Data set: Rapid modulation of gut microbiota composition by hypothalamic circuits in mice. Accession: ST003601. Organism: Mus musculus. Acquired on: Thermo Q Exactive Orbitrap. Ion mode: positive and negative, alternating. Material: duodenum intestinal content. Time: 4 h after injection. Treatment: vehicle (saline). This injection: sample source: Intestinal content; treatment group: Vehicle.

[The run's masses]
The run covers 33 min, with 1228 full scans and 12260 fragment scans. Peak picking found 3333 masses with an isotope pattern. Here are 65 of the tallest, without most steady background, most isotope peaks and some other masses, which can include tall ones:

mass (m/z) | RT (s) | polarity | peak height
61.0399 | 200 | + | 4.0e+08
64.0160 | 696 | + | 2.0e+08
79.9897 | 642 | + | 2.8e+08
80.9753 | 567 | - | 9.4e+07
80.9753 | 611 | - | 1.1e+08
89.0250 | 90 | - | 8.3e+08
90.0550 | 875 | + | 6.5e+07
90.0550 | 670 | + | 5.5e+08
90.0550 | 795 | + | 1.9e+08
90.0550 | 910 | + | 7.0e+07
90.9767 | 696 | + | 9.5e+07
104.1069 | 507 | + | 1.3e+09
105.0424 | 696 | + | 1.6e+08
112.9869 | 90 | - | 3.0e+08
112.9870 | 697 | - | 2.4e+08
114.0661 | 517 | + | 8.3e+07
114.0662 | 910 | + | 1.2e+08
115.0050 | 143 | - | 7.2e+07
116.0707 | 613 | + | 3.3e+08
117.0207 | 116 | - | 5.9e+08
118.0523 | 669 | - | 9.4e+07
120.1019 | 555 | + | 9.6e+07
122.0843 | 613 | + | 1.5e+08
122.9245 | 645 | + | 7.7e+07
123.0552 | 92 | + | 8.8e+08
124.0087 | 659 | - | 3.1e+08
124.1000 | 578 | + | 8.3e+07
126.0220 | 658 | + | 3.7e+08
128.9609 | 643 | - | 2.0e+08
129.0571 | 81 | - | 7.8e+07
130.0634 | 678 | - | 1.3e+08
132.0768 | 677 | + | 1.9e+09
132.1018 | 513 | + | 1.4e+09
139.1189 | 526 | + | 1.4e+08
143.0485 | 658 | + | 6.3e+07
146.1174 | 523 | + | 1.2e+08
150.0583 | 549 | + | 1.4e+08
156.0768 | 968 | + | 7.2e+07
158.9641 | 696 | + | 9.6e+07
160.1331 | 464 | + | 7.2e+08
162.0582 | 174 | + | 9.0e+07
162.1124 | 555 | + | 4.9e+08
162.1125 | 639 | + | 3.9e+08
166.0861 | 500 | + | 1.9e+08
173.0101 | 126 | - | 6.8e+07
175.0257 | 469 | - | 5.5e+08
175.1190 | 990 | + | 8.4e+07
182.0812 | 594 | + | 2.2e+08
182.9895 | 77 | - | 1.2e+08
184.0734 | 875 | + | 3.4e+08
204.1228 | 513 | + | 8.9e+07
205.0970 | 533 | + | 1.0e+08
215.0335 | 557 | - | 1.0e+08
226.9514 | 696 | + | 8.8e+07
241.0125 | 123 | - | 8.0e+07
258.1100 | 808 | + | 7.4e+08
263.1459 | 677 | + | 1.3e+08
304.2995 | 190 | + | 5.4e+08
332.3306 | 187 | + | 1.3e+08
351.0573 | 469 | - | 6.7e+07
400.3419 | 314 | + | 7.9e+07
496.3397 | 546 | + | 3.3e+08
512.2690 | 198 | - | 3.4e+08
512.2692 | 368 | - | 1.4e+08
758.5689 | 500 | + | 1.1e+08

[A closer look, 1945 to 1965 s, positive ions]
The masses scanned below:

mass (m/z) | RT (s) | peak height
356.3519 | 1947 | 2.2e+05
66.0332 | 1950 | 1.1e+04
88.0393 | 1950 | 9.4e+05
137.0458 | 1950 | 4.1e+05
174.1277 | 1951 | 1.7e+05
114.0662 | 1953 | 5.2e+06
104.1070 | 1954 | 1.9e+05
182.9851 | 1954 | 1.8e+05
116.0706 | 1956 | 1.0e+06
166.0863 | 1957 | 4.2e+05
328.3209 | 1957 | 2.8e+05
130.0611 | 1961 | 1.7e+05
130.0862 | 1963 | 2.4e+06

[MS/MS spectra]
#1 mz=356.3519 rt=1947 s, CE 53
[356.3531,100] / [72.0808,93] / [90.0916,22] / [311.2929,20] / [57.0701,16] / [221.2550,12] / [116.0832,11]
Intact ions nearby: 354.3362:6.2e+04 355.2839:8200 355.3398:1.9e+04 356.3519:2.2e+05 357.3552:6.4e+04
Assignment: Likely formula C22H45NO2 ([M+H]+, ion C22H46NO2+). (p = 0.98).
Ranked candidates for C22H45NO2 [M+H]+: 2-(dimethylamino)ethyl octadecanoate, CCCCCCCCCCCCCCCCCC(=O)OCCN(C)C (0.28); 1-(dimethylamino)ethyl octadecanoate, CCCCCCCCCCCCCCCCCC(=O)OC(C)N(C)C (0.04); none of these (0.68)
Annotated peaks: m/z 57.0701 C4H9+; m/z 72.0808 C4H10N+; m/z 90.0916 C4H12NO+; m/z 356.3531 C22H46NO2+ precursor

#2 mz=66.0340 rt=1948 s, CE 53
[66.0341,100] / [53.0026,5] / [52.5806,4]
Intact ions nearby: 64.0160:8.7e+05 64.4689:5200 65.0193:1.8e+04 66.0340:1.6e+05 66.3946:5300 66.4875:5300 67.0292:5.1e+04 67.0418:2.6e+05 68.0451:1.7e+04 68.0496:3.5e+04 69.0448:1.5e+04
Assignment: Best ion formula, uncertain: C4H4N+. Another ion of the same compound would help confirm this.

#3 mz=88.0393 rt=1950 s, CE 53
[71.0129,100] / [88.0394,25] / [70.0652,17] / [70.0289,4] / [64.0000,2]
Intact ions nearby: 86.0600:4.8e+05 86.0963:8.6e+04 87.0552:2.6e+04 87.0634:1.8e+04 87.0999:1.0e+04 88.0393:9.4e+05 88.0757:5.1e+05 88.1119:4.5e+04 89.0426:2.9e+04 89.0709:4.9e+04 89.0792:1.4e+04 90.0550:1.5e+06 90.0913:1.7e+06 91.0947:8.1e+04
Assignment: The ion is C3H6NO2+. (p = 1.00).
Annotated peaks: m/z 71.0129 C3H3O2+; m/z 88.0394 C3H6NO2+ precursor

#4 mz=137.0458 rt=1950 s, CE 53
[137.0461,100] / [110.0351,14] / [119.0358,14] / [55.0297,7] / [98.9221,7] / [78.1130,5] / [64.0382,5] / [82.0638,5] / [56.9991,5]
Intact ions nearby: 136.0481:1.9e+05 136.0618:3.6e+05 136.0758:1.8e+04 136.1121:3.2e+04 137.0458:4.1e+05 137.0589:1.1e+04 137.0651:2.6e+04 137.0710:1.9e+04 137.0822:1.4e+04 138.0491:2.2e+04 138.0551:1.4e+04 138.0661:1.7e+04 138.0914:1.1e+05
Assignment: [M+H]+ of C5H4N4O; best candidate, uncertain: Allopurinol, Oc1ncnc2n[nH]cc12. (p = 0.56).
Ranked candidates for C5H4N4O [M+H]+: Allopurinol, Oc1ncnc2n[nH]cc12 (0.56); Hypoxanthine, Oc1ncnc2nc[nH]c12 (0.09); none of these (0.35)
Annotated peaks: m/z 55.0297 C2H3N2+; m/z 110.0351 C4H4N3O+; m/z 119.0358 C5H3N4+; m/z 137.0461 C5H5N4O+ precursor

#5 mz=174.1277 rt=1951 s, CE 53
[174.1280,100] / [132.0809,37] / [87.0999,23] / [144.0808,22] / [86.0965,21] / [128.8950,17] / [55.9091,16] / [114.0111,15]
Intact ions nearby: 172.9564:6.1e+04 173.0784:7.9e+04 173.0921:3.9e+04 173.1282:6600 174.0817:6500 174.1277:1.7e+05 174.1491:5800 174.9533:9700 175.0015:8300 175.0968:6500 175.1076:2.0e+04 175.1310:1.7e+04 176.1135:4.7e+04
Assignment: The ion is C12H16N+. (p = 0.95).
Annotated peaks: m/z 86.0965 C5H12N+; m/z 132.0809 C9H10N+; m/z 144.0808 C10H10N+; m/z 174.1280 C12H16N+ precursor

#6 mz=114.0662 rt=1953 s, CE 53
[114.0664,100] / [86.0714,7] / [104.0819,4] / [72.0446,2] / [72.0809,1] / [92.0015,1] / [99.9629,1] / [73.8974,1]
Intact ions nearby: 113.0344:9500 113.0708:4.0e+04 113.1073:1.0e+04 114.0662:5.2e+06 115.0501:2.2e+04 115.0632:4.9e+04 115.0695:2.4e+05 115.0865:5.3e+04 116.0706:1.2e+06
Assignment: The ion is C4H8N3O+. (p = 1.00).
Ranked candidates: Creatinine, Cn1cc(O)nc1N as [M+H]+ (0.14); Creatine, CN(CC(=O)O)C(=N)N as [M+H-H2O]+ (0.12); none of these (0.74)
Annotated peaks: m/z 72.0446 C3H6NO+; m/z 86.0714 C3H8N3+; m/z 114.0664 C4H8N3O+ precursor

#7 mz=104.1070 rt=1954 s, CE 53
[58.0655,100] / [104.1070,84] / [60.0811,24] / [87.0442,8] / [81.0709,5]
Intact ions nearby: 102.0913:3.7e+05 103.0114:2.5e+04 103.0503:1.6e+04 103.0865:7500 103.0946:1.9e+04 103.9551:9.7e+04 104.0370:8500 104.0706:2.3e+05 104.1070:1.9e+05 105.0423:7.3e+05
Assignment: The ion is C5H14NO+. (p = 1.00).
Annotated peaks: m/z 58.0655 C3H8N+; m/z 60.0811 C3H10N+; m/z 104.1070 C5H14NO+ precursor

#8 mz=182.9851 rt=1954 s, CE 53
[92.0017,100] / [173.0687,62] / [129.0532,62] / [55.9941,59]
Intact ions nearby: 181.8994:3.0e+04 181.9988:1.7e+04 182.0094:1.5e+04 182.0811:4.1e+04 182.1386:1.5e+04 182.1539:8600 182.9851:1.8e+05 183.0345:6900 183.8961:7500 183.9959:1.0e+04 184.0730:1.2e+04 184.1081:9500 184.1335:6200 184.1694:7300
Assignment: Reads as inorganic or metal-containing ion. A better scan would help confirm this. (p = 0.78)

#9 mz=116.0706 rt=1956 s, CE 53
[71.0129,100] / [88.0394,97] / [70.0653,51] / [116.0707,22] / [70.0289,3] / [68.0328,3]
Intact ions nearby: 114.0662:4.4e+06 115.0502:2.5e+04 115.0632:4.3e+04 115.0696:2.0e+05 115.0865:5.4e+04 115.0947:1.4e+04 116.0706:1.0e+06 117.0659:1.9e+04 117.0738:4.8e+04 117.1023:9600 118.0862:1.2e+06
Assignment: Likely formula C5H9NO2 ([M+H]+, ion C5H10NO2+). (p = 0.97).
Annotated peaks: m/z 70.0653 C4H8N+; m/z 71.0129 C3H3O2+; m/z 88.0394 C3H6NO2+; m/z 116.0707 C5H10NO2+ precursor

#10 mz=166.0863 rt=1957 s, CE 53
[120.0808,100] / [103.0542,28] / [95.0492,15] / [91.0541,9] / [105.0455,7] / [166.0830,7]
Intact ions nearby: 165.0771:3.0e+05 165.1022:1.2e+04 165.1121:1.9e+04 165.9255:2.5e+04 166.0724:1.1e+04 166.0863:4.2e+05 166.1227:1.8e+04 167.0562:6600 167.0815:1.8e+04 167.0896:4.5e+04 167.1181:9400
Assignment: Best structure, with high confidence: Phenylalanine, NC(Cc1ccccc1)C(=O)O (C9H11NO2, [M+H]+). (p = 0.95). Likely class: Carboxylic acids and derivatives.
Ranked candidates for C9H11NO2 [M+H]+: Phenylalanine, NC(Cc1ccccc1)C(=O)O (0.95); none of these (0.05)
Annotated peaks: m/z 91.0541 C7H7+ benzyl/tropylium; m/z 95.0492 C6H7O+; m/z 103.0542 C8H7+; m/z 120.0808 C8H10N+ phenylalanine immonium

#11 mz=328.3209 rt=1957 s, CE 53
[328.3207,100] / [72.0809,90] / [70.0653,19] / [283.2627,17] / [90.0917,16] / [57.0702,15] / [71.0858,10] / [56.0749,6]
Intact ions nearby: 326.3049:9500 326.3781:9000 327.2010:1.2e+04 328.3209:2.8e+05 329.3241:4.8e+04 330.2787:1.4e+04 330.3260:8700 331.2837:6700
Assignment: Likely formula C20H41NO2 ([M+H]+, ion C20H42NO2+). (p = 0.98). Likely class: Fatty Acyls.
Ranked candidates for C20H41NO2 [M+H]+: 2-(dimethylamino)ethyl hexadecanoate, CCCCCCCCCCCCCCCC(=O)OCCN(C)C (0.16); 1-(dimethylamino)ethyl hexadecanoate, CCCCCCCCCCCCCCCC(=O)OC(C)N(C)C (0.09); none of these (0.75)
Annotated peaks: m/z 57.0702 C4H9+; m/z 70.0653 C4H8N+; m/z 71.0858 C5H11+; m/z 72.0809 C4H10N+; m/z 90.0917 C4H12NO+; m/z 283.2627 C18H35O2+; m/z 328.3207 C20H42NO2+ precursor

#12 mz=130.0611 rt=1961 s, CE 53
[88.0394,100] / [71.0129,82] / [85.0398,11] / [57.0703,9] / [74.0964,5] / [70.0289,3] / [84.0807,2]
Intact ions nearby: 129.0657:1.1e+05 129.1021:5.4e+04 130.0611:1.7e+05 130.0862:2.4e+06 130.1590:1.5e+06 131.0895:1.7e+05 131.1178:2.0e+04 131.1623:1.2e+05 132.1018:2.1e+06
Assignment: Likely formula C4H7N3O2 ([M+H]+, ion C4H8N3O2+). (p = 0.98).
Annotated peaks: m/z 71.0129 C3H3O2+; m/z 85.0398 C3H5N2O+; m/z 88.0394 C3H6NO2+

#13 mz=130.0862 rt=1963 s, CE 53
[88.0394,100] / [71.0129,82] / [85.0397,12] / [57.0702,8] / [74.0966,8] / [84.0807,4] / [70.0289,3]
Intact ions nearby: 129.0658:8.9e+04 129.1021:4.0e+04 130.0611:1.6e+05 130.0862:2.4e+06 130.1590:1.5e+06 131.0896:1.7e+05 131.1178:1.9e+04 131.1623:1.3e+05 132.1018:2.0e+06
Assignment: Likely formula C6H11NO2 ([M+H]+, ion C6H12NO2+). (p = 0.95).
Ranked candidates for C6H11NO2 [M+H]+: CC(C)NC(=O)C=CO (in silico) (0.09); 3-propoxyprop-2-enamide, CCCOC=CC(N)=O (0.03); 3-hydroxy-N-propylprop-2-enamide, CCCNC(=O)C=CO (0.03); none of these (0.85)
Annotated peaks: m/z 57.0702 C4H9+; m/z 71.0129 C3H3O2+; m/z 74.0966 C4H12N+; m/z 88.0394 C3H6NO2+

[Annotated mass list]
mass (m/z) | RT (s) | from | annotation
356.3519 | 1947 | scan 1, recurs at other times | probably C22H45NO2 [M+H]+ (perhaps background, or a peak's tail)
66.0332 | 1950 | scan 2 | tentatively C4H4N+
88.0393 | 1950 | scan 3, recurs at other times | C3H6NO2+ (perhaps background, or a peak's tail)
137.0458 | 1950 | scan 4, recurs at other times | tentatively Allopurinol, C5H4N4O [M+H]+ (perhaps background, or a peak's tail)
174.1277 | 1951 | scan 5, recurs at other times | C12H16N+ (perhaps background, or a peak's tail)
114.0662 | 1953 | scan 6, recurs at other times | C4H8N3O+ (perhaps background, or a peak's tail)
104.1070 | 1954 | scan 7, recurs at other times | C5H14NO+ (perhaps background, or a peak's tail)
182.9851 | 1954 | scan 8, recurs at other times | probably an inorganic or metal-containing ion (perhaps background, or a peak's tail)
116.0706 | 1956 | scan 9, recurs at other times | probably C5H9NO2 [M+H]+ (perhaps background, or a peak's tail)
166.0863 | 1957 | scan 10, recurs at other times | Phenylalanine, C9H11NO2 [M+H]+ (perhaps background, or a peak's tail)
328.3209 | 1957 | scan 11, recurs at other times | probably C20H41NO2 [M+H]+ (perhaps background, or a peak's tail)
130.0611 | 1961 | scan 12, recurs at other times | probably C4H7N3O2 [M+H]+ (perhaps background, or a peak's tail)
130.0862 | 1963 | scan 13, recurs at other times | probably C6H11NO2 [M+H]+ (perhaps background, or a peak's tail)